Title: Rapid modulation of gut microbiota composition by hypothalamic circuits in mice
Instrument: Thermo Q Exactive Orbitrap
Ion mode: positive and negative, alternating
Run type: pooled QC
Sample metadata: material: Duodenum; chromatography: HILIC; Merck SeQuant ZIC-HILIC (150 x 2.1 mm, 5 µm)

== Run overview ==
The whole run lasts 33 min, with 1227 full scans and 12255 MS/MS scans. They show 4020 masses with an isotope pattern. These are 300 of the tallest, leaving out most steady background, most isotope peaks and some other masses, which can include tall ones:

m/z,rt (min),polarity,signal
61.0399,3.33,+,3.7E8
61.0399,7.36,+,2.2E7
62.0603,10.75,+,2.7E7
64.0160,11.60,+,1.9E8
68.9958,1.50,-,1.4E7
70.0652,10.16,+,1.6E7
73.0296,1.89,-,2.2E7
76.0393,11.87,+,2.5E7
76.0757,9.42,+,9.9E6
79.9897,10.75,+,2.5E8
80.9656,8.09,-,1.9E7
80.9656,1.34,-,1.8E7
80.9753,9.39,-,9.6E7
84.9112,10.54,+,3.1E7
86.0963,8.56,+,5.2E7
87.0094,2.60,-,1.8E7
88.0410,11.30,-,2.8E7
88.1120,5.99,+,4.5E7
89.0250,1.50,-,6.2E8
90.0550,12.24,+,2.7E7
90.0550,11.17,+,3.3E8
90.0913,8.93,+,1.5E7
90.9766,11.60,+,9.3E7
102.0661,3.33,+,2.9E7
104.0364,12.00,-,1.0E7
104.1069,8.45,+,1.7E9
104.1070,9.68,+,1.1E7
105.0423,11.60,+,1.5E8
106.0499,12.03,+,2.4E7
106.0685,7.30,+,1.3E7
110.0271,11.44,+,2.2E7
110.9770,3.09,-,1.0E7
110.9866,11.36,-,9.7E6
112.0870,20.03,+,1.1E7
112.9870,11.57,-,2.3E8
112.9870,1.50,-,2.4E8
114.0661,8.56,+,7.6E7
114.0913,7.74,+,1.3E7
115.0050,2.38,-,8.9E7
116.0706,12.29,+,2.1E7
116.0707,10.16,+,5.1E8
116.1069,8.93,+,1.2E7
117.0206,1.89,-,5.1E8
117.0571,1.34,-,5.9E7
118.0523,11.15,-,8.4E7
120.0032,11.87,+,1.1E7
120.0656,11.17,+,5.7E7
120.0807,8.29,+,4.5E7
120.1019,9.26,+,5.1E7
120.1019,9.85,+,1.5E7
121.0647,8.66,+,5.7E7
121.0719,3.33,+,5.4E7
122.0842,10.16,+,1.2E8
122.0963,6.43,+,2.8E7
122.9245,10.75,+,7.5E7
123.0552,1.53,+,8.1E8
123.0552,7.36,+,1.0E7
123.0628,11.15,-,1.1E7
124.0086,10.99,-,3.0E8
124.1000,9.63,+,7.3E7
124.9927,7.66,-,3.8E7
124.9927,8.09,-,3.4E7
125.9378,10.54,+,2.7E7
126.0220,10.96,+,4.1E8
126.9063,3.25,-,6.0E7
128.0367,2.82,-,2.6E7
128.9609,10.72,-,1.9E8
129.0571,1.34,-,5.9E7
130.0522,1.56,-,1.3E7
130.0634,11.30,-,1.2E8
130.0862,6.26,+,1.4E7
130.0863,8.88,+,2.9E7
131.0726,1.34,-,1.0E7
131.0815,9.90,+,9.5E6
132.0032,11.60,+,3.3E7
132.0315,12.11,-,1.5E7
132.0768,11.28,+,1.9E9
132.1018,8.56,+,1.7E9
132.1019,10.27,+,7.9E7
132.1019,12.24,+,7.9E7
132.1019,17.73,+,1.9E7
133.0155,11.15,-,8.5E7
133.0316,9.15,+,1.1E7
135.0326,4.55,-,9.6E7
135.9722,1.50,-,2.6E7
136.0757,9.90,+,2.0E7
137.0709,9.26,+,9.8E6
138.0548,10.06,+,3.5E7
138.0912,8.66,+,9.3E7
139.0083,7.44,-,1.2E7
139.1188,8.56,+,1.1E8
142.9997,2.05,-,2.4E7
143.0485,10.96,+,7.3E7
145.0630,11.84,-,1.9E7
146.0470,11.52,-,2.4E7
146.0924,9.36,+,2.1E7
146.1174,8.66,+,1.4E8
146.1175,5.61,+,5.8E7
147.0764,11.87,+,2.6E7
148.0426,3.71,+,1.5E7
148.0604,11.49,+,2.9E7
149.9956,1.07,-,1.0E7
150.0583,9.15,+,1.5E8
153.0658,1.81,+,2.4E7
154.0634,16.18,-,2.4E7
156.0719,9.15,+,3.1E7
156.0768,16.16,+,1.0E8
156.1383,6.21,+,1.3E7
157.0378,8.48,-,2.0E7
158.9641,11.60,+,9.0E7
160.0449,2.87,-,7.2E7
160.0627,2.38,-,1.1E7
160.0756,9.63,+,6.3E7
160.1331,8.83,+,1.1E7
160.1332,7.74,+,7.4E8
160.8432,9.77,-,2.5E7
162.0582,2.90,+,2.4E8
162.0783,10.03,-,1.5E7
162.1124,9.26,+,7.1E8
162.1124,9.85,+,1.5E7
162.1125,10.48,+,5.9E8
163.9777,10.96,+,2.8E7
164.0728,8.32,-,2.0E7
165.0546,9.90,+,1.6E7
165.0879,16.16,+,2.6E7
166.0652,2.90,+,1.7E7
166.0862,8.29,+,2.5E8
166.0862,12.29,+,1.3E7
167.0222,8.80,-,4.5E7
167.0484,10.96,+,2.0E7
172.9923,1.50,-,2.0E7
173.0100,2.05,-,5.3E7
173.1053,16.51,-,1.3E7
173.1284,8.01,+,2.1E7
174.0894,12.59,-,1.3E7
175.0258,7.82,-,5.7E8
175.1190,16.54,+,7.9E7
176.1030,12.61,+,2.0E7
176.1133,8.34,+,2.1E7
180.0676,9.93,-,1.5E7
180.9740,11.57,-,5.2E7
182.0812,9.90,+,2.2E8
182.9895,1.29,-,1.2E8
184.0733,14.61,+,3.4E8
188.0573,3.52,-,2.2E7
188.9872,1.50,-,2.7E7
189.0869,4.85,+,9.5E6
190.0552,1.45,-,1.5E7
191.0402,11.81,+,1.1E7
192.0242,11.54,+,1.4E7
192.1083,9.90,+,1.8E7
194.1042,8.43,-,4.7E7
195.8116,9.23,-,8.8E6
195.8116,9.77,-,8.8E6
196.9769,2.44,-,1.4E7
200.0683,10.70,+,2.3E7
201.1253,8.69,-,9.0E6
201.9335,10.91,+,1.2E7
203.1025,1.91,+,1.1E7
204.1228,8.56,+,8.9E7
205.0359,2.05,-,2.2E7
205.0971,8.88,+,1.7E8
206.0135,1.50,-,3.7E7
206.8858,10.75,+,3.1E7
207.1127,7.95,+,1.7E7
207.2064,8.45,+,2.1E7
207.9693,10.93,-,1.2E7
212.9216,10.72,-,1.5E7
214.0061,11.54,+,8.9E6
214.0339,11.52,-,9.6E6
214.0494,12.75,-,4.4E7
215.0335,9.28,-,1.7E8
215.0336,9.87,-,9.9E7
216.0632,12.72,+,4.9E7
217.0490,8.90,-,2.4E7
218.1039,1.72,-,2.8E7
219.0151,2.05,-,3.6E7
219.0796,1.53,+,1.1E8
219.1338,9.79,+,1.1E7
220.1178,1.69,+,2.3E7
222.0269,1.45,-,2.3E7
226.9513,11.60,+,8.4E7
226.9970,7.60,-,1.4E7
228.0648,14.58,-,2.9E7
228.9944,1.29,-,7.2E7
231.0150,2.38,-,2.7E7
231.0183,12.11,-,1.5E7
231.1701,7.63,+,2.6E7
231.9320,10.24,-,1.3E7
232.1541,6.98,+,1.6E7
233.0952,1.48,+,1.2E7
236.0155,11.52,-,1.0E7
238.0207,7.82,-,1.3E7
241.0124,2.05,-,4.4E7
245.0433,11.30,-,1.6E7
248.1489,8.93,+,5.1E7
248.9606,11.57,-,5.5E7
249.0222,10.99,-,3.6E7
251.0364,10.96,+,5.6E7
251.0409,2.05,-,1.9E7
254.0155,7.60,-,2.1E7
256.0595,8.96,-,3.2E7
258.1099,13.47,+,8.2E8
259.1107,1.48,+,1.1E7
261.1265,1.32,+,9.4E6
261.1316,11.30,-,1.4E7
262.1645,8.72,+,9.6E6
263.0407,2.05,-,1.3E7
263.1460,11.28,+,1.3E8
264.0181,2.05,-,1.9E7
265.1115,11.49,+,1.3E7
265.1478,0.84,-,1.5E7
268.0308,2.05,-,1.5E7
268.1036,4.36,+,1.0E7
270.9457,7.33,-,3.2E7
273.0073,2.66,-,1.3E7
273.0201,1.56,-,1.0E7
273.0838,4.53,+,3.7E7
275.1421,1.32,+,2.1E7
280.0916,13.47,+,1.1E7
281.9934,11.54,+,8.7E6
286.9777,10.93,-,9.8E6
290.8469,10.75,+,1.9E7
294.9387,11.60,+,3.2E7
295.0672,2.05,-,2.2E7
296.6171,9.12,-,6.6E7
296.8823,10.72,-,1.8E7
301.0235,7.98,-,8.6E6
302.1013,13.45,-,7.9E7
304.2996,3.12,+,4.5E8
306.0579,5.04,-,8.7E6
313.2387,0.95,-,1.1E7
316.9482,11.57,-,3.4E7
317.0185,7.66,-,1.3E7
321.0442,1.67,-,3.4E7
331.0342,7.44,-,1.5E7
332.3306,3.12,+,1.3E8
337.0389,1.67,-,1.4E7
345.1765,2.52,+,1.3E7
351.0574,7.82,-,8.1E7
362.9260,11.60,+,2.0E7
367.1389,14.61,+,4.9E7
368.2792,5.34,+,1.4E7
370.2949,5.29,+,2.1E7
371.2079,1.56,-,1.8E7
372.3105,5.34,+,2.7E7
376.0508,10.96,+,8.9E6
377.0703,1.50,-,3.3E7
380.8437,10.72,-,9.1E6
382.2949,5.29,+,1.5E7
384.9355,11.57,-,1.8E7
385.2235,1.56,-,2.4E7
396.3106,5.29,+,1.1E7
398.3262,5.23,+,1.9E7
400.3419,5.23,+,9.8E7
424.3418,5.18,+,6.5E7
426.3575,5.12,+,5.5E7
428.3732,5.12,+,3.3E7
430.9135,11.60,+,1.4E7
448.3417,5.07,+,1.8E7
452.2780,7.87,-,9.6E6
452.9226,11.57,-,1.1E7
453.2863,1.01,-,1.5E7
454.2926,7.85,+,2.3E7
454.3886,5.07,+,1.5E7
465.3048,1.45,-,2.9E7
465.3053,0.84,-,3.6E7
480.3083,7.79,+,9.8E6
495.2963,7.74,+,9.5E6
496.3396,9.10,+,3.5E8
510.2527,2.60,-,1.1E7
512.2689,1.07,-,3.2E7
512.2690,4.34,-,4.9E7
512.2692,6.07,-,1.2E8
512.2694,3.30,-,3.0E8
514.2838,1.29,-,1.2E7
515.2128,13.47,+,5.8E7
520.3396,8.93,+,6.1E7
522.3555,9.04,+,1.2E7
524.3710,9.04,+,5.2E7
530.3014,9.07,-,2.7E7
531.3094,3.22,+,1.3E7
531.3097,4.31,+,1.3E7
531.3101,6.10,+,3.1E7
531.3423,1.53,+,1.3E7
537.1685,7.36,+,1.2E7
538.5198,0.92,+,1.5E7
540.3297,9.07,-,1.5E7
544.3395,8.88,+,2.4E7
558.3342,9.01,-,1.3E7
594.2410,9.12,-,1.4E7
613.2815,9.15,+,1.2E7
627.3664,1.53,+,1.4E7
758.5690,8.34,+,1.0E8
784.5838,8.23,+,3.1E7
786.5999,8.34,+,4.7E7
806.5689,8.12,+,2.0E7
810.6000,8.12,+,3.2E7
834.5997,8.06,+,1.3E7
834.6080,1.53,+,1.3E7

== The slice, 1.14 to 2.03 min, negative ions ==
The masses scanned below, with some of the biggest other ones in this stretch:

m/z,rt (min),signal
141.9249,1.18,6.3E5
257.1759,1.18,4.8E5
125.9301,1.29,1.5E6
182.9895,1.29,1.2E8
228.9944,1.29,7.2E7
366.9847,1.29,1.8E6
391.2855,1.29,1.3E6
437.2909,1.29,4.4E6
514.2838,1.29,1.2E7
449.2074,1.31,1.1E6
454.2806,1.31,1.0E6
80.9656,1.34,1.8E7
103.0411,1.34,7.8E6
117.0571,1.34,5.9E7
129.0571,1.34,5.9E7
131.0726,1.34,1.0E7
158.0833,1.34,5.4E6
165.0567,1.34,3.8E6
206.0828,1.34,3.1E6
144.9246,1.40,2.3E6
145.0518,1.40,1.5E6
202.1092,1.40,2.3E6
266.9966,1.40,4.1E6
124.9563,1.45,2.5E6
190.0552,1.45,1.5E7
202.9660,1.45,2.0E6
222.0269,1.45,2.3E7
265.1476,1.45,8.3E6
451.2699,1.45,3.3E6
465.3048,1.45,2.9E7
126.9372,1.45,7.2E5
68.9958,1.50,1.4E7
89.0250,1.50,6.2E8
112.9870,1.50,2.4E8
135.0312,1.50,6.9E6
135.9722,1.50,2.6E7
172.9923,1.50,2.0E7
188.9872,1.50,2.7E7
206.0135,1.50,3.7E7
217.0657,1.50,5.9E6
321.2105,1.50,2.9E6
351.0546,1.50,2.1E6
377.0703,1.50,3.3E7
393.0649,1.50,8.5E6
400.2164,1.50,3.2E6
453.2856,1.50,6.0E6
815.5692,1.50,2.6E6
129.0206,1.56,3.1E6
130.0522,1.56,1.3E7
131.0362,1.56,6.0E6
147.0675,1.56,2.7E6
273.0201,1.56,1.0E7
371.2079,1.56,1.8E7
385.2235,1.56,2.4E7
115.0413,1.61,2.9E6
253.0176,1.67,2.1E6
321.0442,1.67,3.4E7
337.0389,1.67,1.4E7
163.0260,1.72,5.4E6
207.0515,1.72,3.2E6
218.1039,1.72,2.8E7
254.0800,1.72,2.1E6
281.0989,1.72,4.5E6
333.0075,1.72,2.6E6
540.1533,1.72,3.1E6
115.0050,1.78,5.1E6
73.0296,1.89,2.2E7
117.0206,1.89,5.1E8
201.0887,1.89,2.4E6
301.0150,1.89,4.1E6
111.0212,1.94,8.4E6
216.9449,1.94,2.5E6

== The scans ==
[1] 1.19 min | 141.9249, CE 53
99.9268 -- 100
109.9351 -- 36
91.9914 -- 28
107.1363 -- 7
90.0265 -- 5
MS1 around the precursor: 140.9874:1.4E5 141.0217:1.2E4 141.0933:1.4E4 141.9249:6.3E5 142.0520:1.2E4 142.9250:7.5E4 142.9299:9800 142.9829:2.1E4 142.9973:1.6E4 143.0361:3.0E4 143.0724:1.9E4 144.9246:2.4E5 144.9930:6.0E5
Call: Likely inorganic or metal-containing ion. This scan alone may not settle the call. Estimated probability 0.78.

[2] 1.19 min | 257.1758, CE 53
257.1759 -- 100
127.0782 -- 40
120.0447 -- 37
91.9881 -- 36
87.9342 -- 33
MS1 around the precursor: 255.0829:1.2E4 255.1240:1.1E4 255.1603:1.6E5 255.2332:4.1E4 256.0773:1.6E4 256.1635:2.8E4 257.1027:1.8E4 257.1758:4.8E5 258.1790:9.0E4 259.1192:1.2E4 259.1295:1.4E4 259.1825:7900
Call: Ion formula probably C14H25O4-. Much of the strong signal is not assigned to this ion.

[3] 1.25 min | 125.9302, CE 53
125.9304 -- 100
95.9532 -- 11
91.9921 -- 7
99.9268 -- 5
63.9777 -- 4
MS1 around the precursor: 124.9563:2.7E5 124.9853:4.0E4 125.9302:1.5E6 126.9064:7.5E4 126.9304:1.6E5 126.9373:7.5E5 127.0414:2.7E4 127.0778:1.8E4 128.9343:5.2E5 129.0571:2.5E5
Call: Likely inorganic or metal-containing ion. Estimated probability 0.80.

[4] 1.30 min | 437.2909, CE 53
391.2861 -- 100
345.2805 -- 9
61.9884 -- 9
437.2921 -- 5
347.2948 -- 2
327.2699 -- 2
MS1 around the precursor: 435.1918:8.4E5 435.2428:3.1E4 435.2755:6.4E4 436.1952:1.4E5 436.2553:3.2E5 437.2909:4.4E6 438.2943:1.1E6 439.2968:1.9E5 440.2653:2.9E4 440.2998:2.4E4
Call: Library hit: Deoxycholic acid; C24H40O4; [M+HCOO]-; C1CC2C(CC(O)C3(C)C(C(C)CCC(=O)O)CCC23)C2(C)CCC(O)CC12. The isomer Isodeoxycholic acid (CC(CCC(=O)O)C1CCC2C3C(O)CC4CCCCC4(C)C3CC(O)C12C) fits about as well. (Lipids and lipid-like molecules > Steroids and steroid derivatives).
Annotated peaks: 327.2699 = C23H35O- | 345.2805 = C23H37O2- | 391.2861 = C24H39O4- | 437.2921 = precursor

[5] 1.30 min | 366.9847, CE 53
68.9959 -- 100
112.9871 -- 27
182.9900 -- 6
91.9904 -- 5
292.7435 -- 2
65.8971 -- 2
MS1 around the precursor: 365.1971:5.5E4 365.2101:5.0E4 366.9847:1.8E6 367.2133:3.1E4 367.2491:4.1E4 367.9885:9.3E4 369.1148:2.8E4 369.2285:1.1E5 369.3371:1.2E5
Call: Candidate ion formulas, none certain: C13H7ClF3O7-, score 0.22.

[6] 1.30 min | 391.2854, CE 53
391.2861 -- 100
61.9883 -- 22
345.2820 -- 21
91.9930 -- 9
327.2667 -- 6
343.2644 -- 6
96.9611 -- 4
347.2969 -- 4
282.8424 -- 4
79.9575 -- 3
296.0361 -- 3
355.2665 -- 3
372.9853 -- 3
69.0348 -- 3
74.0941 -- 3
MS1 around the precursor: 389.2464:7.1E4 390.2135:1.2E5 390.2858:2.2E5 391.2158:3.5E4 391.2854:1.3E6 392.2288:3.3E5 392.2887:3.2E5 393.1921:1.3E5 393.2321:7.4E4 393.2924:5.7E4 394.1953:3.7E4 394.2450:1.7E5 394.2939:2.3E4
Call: Comes out with scan 4, and together they fit one molecule, C24H40O4, as [M+HCOO]- there and [M-H]- here. The ion is then C24H39O4-.

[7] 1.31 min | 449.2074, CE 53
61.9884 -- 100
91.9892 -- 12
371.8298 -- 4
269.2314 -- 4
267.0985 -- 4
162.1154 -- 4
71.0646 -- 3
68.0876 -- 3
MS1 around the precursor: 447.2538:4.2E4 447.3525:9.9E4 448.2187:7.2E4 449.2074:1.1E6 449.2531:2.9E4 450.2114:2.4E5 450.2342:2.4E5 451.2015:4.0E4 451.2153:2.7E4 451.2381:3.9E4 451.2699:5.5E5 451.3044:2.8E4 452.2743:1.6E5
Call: Candidate ion formulas, none certain: C18H33N4O7S-, score 0.27; C26H29N2O5-, score 0.10.

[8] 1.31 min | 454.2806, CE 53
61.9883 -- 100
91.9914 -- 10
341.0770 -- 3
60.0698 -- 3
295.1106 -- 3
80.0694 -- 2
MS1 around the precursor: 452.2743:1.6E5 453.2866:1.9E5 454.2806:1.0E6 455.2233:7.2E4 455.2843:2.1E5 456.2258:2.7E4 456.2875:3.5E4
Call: Ion formula probably C24H40NO7-. Estimated probability 0.74.

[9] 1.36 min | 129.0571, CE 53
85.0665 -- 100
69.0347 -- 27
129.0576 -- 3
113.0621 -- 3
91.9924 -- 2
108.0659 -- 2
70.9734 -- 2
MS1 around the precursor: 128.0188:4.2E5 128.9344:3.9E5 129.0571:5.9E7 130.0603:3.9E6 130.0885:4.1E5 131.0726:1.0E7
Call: Losses from the precursor: CO2 to 85.0665. Low-mass fragments fit 85.0665 C5H9O-, 69.0347 C4H5O-.

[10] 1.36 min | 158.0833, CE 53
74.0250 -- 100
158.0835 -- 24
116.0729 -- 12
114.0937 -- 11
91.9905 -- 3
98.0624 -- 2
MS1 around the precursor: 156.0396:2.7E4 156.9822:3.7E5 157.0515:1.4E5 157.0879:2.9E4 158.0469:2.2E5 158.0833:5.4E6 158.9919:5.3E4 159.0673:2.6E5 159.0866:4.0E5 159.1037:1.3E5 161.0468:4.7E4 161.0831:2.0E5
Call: Losses from the precursor: C2H2O to 116.0729, CO2 to 114.0937. Low-mass fragments fit 74.0250 C2H4NO2-. Possible markers: 74.0250 (glycinate).

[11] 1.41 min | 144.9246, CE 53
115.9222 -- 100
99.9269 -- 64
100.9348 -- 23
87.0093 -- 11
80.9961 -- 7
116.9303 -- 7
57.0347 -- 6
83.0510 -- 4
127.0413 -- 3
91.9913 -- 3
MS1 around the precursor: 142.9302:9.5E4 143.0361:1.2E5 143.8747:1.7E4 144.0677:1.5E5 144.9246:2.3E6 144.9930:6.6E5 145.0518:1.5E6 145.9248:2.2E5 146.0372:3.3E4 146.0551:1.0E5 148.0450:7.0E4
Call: Likely inorganic or metal-containing ion. Estimated probability 0.80.

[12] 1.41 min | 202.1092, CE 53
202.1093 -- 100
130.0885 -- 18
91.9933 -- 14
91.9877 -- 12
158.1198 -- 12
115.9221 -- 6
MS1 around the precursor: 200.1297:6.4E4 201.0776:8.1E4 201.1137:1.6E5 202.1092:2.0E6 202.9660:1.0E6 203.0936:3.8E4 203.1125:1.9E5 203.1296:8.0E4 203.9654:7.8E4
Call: Ion formula probably C9H16NO4-.

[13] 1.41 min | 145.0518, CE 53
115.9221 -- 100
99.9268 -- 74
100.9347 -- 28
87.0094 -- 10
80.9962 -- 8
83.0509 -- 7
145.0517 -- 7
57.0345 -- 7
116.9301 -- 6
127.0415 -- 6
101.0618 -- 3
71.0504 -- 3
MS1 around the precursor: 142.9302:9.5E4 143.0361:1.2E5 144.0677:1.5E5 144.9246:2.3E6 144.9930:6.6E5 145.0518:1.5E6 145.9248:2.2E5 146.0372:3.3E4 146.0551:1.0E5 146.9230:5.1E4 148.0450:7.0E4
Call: Ion formula probably C7H5N4-. The call may need more than this one scan. Much of the strong signal is not assigned to this ion. The spectrum may be mixed.

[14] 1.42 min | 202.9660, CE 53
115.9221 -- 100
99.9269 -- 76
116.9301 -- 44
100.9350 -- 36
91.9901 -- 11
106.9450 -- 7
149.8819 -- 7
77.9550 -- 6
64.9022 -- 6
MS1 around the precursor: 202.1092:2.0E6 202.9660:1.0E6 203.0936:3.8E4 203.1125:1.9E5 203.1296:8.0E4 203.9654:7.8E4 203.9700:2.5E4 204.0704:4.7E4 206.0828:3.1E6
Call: Likely inorganic or metal-containing ion. Estimated probability 0.65.

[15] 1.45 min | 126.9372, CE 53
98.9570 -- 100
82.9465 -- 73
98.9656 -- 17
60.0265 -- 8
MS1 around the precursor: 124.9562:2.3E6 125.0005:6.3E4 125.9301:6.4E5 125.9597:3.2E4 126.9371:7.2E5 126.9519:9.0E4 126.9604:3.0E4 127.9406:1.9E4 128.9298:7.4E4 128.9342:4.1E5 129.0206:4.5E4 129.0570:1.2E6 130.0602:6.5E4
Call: Likely inorganic or metal-containing ion. This scan alone may not settle the call. Estimated probability 0.78.

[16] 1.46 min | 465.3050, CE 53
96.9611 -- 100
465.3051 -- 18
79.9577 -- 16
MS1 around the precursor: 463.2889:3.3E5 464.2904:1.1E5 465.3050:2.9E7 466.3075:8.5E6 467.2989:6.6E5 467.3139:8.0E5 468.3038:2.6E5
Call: [M-H]- of C27H46O4S; probably cholesterol sulfate, CC(C)CCCC(C)C1CCC2C3CC=C4CC(OS(=O)(=O)O)CCC4(C)C3CCC12C or a near isomer. Estimated probability 0.79. Class: Steroids and steroid derivatives. This scan alone may not settle the call.
Candidates for C27H46O4S [M-H]-, with the chance of each: cholesterol sulfate, CC(C)CCCC(C)C1CCC2C3CC=C4CC(OS(=O)(=O)O)CCC4(C)C3CCC12C, p=42% | not listed, p=58%
Annotated peaks: 96.9611 = HO4S- | 465.3051 = precursor

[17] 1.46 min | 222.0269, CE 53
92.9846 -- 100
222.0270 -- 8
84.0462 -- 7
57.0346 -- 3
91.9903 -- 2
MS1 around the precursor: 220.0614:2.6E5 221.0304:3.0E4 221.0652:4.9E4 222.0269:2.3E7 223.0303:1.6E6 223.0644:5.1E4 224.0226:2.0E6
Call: Ion C7H12NO3S2-, likely [M-H]- of C7H13NO3S2; structure open. Estimated probability 0.83. Class: Carboxylic acids and derivatives.
Candidates for C7H13NO3S2 [M-H]-, with the chance of each: 2-acetamido-3-(methylsulfanylmethylsulfanyl)propanoic acid, CSCSCC(NC(C)=O)C(=O)O, p=48% | CCSSCC(NC(C)=O)C(=O)O (in silico), p=3% | not listed, p=49%
Annotated peaks: 84.0462 = C4H6NO- | 92.9846 = C2H5S2- | 222.0270 = precursor

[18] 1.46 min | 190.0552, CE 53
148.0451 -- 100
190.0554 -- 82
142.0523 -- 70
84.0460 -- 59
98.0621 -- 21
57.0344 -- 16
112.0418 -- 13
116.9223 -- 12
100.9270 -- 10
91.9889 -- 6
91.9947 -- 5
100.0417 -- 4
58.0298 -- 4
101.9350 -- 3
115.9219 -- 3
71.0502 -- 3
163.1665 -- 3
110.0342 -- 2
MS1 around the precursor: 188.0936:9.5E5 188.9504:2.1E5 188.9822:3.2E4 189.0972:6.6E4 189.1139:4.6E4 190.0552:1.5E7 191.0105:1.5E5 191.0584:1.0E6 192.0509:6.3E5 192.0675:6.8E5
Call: Losses from the precursor: C2H2O to 148.0451, CH4S to 142.0523. Low-mass fragments fit 84.0460 C4H6NO-, 57.0344 C3H5O-.

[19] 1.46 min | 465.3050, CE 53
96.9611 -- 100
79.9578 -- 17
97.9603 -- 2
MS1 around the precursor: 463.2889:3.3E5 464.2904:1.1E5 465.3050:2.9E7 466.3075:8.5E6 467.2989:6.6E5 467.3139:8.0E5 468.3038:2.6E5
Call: [M-H]- of C27H46O4S; probably cholesterol sulfate, CC(C)CCCC(C)C1CCC2C3CC=C4CC(OS(=O)(=O)O)CCC4(C)C3CCC12C or a near isomer. Estimated probability 0.79. Class: Steroids and steroid derivatives. This scan alone may not settle the call.
Candidates for C27H46O4S [M-H]-, with the chance of each: cholesterol sulfate, CC(C)CCCC(C)C1CCC2C3CC=C4CC(OS(=O)(=O)O)CCC4(C)C3CCC12C, p=46% | not listed, p=54%
Annotated peaks: 96.9611 = HO4S-

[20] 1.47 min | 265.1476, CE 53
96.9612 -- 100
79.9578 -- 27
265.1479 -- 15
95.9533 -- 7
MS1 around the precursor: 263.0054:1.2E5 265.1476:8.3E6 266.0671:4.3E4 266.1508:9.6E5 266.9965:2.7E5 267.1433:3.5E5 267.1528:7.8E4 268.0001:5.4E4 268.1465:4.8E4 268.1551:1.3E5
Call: Ion formula probably C12H25O4S-. Estimated probability 0.69. Class: Organic sulfuric acids and derivatives. This scan alone may not settle the call.
Candidates for C12H26O4S [M-H]-, with the chance of each: Dodecyl sulfate, CCCCCCCCCCCCOS(=O)(=O)O, p=19% | not listed, p=81%
Annotated peaks: 96.9612 = HO4S- | 265.1479 = precursor

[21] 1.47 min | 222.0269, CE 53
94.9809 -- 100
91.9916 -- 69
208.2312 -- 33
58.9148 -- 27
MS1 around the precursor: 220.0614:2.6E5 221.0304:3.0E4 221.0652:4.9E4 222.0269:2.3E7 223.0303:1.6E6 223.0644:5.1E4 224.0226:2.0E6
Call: The ion is C7H12NO3S2-. This scan alone may not settle the call.

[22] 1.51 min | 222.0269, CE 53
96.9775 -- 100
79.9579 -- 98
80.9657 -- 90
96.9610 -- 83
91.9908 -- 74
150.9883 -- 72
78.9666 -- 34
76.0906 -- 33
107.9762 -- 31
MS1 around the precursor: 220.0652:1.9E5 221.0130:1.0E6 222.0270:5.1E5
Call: Likely inorganic or metal-containing ion. Estimated probability 0.65.

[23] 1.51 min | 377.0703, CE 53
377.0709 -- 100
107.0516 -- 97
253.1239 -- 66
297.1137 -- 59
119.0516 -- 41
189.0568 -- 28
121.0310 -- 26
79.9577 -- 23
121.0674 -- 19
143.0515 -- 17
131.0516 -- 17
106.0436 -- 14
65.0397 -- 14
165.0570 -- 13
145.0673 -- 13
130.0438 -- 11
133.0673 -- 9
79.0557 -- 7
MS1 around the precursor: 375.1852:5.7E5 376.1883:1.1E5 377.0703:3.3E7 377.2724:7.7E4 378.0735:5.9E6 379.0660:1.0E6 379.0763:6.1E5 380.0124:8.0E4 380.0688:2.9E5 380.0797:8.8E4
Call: Ion C18H17O7S-, likely [M-H]- of C18H18O7S; structure open.

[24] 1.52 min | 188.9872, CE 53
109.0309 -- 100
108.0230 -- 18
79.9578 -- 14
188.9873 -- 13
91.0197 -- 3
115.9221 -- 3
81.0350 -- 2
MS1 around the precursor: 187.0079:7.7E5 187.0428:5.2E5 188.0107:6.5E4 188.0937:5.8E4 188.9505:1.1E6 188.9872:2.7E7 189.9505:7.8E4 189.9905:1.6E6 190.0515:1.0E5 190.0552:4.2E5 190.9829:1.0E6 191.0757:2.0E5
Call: Ion C6H5O5S-, likely [M-H]- of C6H6O5S; structure open.

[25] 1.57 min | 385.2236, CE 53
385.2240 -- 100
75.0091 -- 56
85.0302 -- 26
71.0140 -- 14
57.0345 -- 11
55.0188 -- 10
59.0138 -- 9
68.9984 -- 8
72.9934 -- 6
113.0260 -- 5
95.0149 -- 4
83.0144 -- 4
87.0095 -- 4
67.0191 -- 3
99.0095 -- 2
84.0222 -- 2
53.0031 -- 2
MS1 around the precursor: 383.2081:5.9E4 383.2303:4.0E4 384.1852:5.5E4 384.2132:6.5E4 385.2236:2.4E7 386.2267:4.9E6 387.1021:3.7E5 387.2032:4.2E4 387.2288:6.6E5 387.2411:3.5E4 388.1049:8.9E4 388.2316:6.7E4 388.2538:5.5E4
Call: Ion formula probably C20H33O7-. Estimated probability 0.67.
Annotated peaks: 55.0188 = C3H3O- | 57.0345 = C3H5O- | 59.0138 = C2H3O2- | 67.0191 = C4H3O- | 68.9984 = C3HO2- | 71.0140 = C3H3O2- | 72.9934 = C2HO3- | 75.0091 = C2H3O3- | 83.0144 = C4H3O2- | 85.0302 = C4H5O2- | 87.0095 = C3H3O3- | 95.0149 = C5H3O2- | 385.2240 = precursor

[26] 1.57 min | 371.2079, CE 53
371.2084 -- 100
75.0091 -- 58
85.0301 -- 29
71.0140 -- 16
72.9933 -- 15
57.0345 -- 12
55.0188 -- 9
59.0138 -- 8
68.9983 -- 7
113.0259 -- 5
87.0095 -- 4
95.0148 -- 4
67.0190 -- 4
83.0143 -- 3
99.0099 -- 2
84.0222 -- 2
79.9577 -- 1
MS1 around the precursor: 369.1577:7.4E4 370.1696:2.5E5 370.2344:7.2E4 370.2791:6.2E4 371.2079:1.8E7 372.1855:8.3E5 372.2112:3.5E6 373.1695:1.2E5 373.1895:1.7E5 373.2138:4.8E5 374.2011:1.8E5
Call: Ion formula probably C19H31O7-. Estimated probability 0.70.
Annotated peaks: 55.0188 = C3H3O- | 57.0345 = C3H5O- | 59.0138 = C2H3O2- | 67.0190 = C4H3O- | 68.9983 = C3HO2- | 71.0140 = C3H3O2- | 72.9933 = C2HO3- | 75.0091 = C2H3O3- | 83.0143 = C4H3O2- | 85.0301 = C4H5O2- | 87.0095 = C3H3O3- | 95.0148 = C5H3O2- | 371.2084 = precursor

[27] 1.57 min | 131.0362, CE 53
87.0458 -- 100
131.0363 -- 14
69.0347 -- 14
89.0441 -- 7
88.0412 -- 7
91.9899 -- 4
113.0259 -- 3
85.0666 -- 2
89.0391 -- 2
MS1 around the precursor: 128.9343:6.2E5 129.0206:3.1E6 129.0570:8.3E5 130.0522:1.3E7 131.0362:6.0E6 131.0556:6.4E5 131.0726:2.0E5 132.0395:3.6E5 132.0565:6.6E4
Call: Ion formula probably C6H3N4-. The call may need more than this one scan.

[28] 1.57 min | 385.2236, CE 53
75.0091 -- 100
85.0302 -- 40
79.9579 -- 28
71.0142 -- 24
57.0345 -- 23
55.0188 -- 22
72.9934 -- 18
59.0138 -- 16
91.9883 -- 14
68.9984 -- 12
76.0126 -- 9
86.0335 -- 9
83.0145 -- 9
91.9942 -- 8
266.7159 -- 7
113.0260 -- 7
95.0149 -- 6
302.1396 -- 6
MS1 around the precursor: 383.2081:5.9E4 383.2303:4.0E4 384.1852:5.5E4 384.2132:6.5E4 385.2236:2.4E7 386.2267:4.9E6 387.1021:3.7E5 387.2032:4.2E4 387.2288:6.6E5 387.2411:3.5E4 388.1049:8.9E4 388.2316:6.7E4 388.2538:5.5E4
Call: Ion formula probably C20H33O7-. Estimated probability 0.67.
Annotated peaks: 55.0188 = C3H3O- | 57.0345 = C3H5O- | 59.0138 = C2H3O2- | 68.9984 = C3HO2- | 71.0142 = C3H3O2- | 72.9934 = C2HO3- | 75.0091 = C2H3O3- | 83.0145 = C4H3O2- | 85.0302 = C4H5O2- | 95.0149 = C5H3O2-

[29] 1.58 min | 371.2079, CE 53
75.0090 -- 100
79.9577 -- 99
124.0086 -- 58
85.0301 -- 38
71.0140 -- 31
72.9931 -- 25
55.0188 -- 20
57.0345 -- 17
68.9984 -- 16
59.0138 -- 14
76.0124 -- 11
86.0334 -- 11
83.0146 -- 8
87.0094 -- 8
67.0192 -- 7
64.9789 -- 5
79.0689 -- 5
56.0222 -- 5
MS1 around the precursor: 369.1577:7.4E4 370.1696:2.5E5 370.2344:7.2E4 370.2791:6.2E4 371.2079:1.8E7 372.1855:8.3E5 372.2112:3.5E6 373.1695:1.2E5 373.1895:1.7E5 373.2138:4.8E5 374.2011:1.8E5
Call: Ion formula probably C19H31O7-. This scan alone may not settle the call. Estimated probability 0.69.
Annotated peaks: 55.0188 = C3H3O- | 57.0345 = C3H5O- | 59.0138 = C2H3O2- | 67.0192 = C4H3O- | 68.9984 = C3HO2- | 71.0140 = C3H3O2- | 72.9931 = C2HO3- | 75.0090 = C2H3O3- | 83.0146 = C4H3O2- | 85.0301 = C4H5O2- | 87.0094 = C3H3O3-

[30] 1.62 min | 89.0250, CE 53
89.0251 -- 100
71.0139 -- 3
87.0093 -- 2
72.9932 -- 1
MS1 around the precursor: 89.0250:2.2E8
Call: Ion C3H5O3-, likely [M-H]- of C3H6O3; structure open. Estimated probability 0.84.
Candidates for C3H6O3 [M-H]-, with the chance of each: Lactic acid, CC(O)C(=O)O, p=24% | 1,1-dihydroxypropan-2-one, CC(=O)C(O)O, p=8% | Dihydroxyacetone, O=C(CO)CO, p=6% | prop-2-ene-1,1,2-triol, C=C(O)C(O)O, p=5% | 3,3-dihydroxypropanal, O=CCC(O)O, p=4% | not listed, p=53%
Annotated peaks: 71.0139 = C3H3O2- | 72.9932 = C2HO3- | 89.0251 = precursor

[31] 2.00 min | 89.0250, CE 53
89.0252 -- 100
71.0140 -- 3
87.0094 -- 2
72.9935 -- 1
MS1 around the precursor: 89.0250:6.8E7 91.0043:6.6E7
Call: Ion C3H5O3-, likely [M-H]- of C3H6O3; structure open. Estimated probability 0.84.
Candidates for C3H6O3 [M-H]-, with the chance of each: Lactic acid, CC(O)C(=O)O, p=24% | 1,1-dihydroxypropan-2-one, CC(=O)C(O)O, p=8% | Dihydroxyacetone, O=C(CO)CO, p=6% | prop-2-ene-1,1,2-triol, C=C(O)C(O)O, p=5% | 3,3-dihydroxypropanal, O=CCC(O)O, p=4% | not listed, p=53%
Annotated peaks: 71.0140 = C3H3O2- | 72.9935 = C2HO3- | 89.0252 = precursor

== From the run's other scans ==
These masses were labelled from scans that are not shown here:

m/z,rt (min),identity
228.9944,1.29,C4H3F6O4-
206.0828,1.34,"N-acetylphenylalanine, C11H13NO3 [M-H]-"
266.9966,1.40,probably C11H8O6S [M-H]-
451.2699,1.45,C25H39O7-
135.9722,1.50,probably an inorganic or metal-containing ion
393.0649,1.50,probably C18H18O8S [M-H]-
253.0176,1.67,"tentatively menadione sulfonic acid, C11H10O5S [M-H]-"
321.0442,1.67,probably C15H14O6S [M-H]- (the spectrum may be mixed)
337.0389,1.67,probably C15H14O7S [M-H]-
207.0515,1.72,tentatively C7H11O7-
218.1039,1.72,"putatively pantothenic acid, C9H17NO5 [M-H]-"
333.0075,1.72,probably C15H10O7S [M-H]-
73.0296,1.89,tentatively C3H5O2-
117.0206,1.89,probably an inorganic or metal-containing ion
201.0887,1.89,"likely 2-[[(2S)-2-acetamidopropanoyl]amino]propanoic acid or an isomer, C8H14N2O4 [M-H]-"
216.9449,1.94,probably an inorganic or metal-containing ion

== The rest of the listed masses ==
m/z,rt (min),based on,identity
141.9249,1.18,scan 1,probably an inorganic or metal-containing ion
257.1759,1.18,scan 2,tentatively C14H25O4- (the spectrum may be mixed)
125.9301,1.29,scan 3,probably an inorganic or metal-containing ion
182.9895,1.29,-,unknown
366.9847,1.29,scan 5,unknown
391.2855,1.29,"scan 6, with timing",probably [M-H]- of the molecule that gives 437.2909 (putatively Deoxycholic acid or an isomer)
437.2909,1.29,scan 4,"putatively Deoxycholic acid or an isomer, C24H40O4 [M+HCOO]-"
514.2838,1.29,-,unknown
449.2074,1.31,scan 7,unknown
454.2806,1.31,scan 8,tentatively C24H40NO7-
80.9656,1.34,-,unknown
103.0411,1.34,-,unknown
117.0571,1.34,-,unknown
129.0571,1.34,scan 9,unknown
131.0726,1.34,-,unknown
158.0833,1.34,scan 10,unknown
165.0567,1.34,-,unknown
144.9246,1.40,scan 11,probably an inorganic or metal-containing ion
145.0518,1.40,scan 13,tentatively C7H5N4- (the spectrum may be mixed)
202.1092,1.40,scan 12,tentatively C9H16NO4-
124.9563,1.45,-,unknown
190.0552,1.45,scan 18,unknown
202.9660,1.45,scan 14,probably an inorganic or metal-containing ion
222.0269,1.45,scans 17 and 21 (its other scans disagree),probably C7H13NO3S2 [M-H]-
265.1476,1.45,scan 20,tentatively C12H25O4S-
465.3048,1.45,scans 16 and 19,"likely cholesterol sulfate or an isomer, C27H46O4S [M-H]-"
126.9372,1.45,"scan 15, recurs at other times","probably an inorganic or metal-containing ion (perhaps background, or a peak's tail)"
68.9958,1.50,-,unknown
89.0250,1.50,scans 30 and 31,probably C3H6O3 [M-H]-
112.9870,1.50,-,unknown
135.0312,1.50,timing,probably [M+HCOO]- of the molecule that gives 89.0250 (C3H6O3)
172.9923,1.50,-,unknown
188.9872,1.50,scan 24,probably C6H6O5S [M-H]-
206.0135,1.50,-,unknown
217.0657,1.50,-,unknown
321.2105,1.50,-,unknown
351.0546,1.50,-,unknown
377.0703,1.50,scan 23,probably C18H18O7S [M-H]-
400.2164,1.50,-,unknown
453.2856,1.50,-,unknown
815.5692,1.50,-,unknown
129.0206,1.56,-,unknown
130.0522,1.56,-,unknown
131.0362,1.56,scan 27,tentatively C6H3N4-
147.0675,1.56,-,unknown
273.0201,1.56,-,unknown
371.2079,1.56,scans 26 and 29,tentatively C19H31O7-
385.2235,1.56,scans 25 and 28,tentatively C20H33O7-
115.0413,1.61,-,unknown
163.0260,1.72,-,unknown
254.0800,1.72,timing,probably [M+Cl]- of the molecule that gives 218.1039 (putatively pantothenic acid)
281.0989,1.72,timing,probably [M+NO3]- of the molecule that gives 218.1039 (putatively pantothenic acid)
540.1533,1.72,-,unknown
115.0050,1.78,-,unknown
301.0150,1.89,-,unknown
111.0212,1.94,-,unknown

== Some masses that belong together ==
- At 1.29 min, 2 masses probably come from one molecule, putatively Deoxycholic acid or an isomer (C24H40O4): 437.2909 [M+HCOO]- and 391.2855 [M-H]-.
- At 1.50 min, 2 masses probably come from one molecule, C3H6O3: 89.0250 [M-H]- and 135.0312 [M+HCOO]-.
- At 1.72 min, 3 masses probably come from one molecule, putatively pantothenic acid (C9H17NO5): 218.1039 [M-H]-, 254.0800 [M+Cl]- and 281.0989 [M+NO3]-.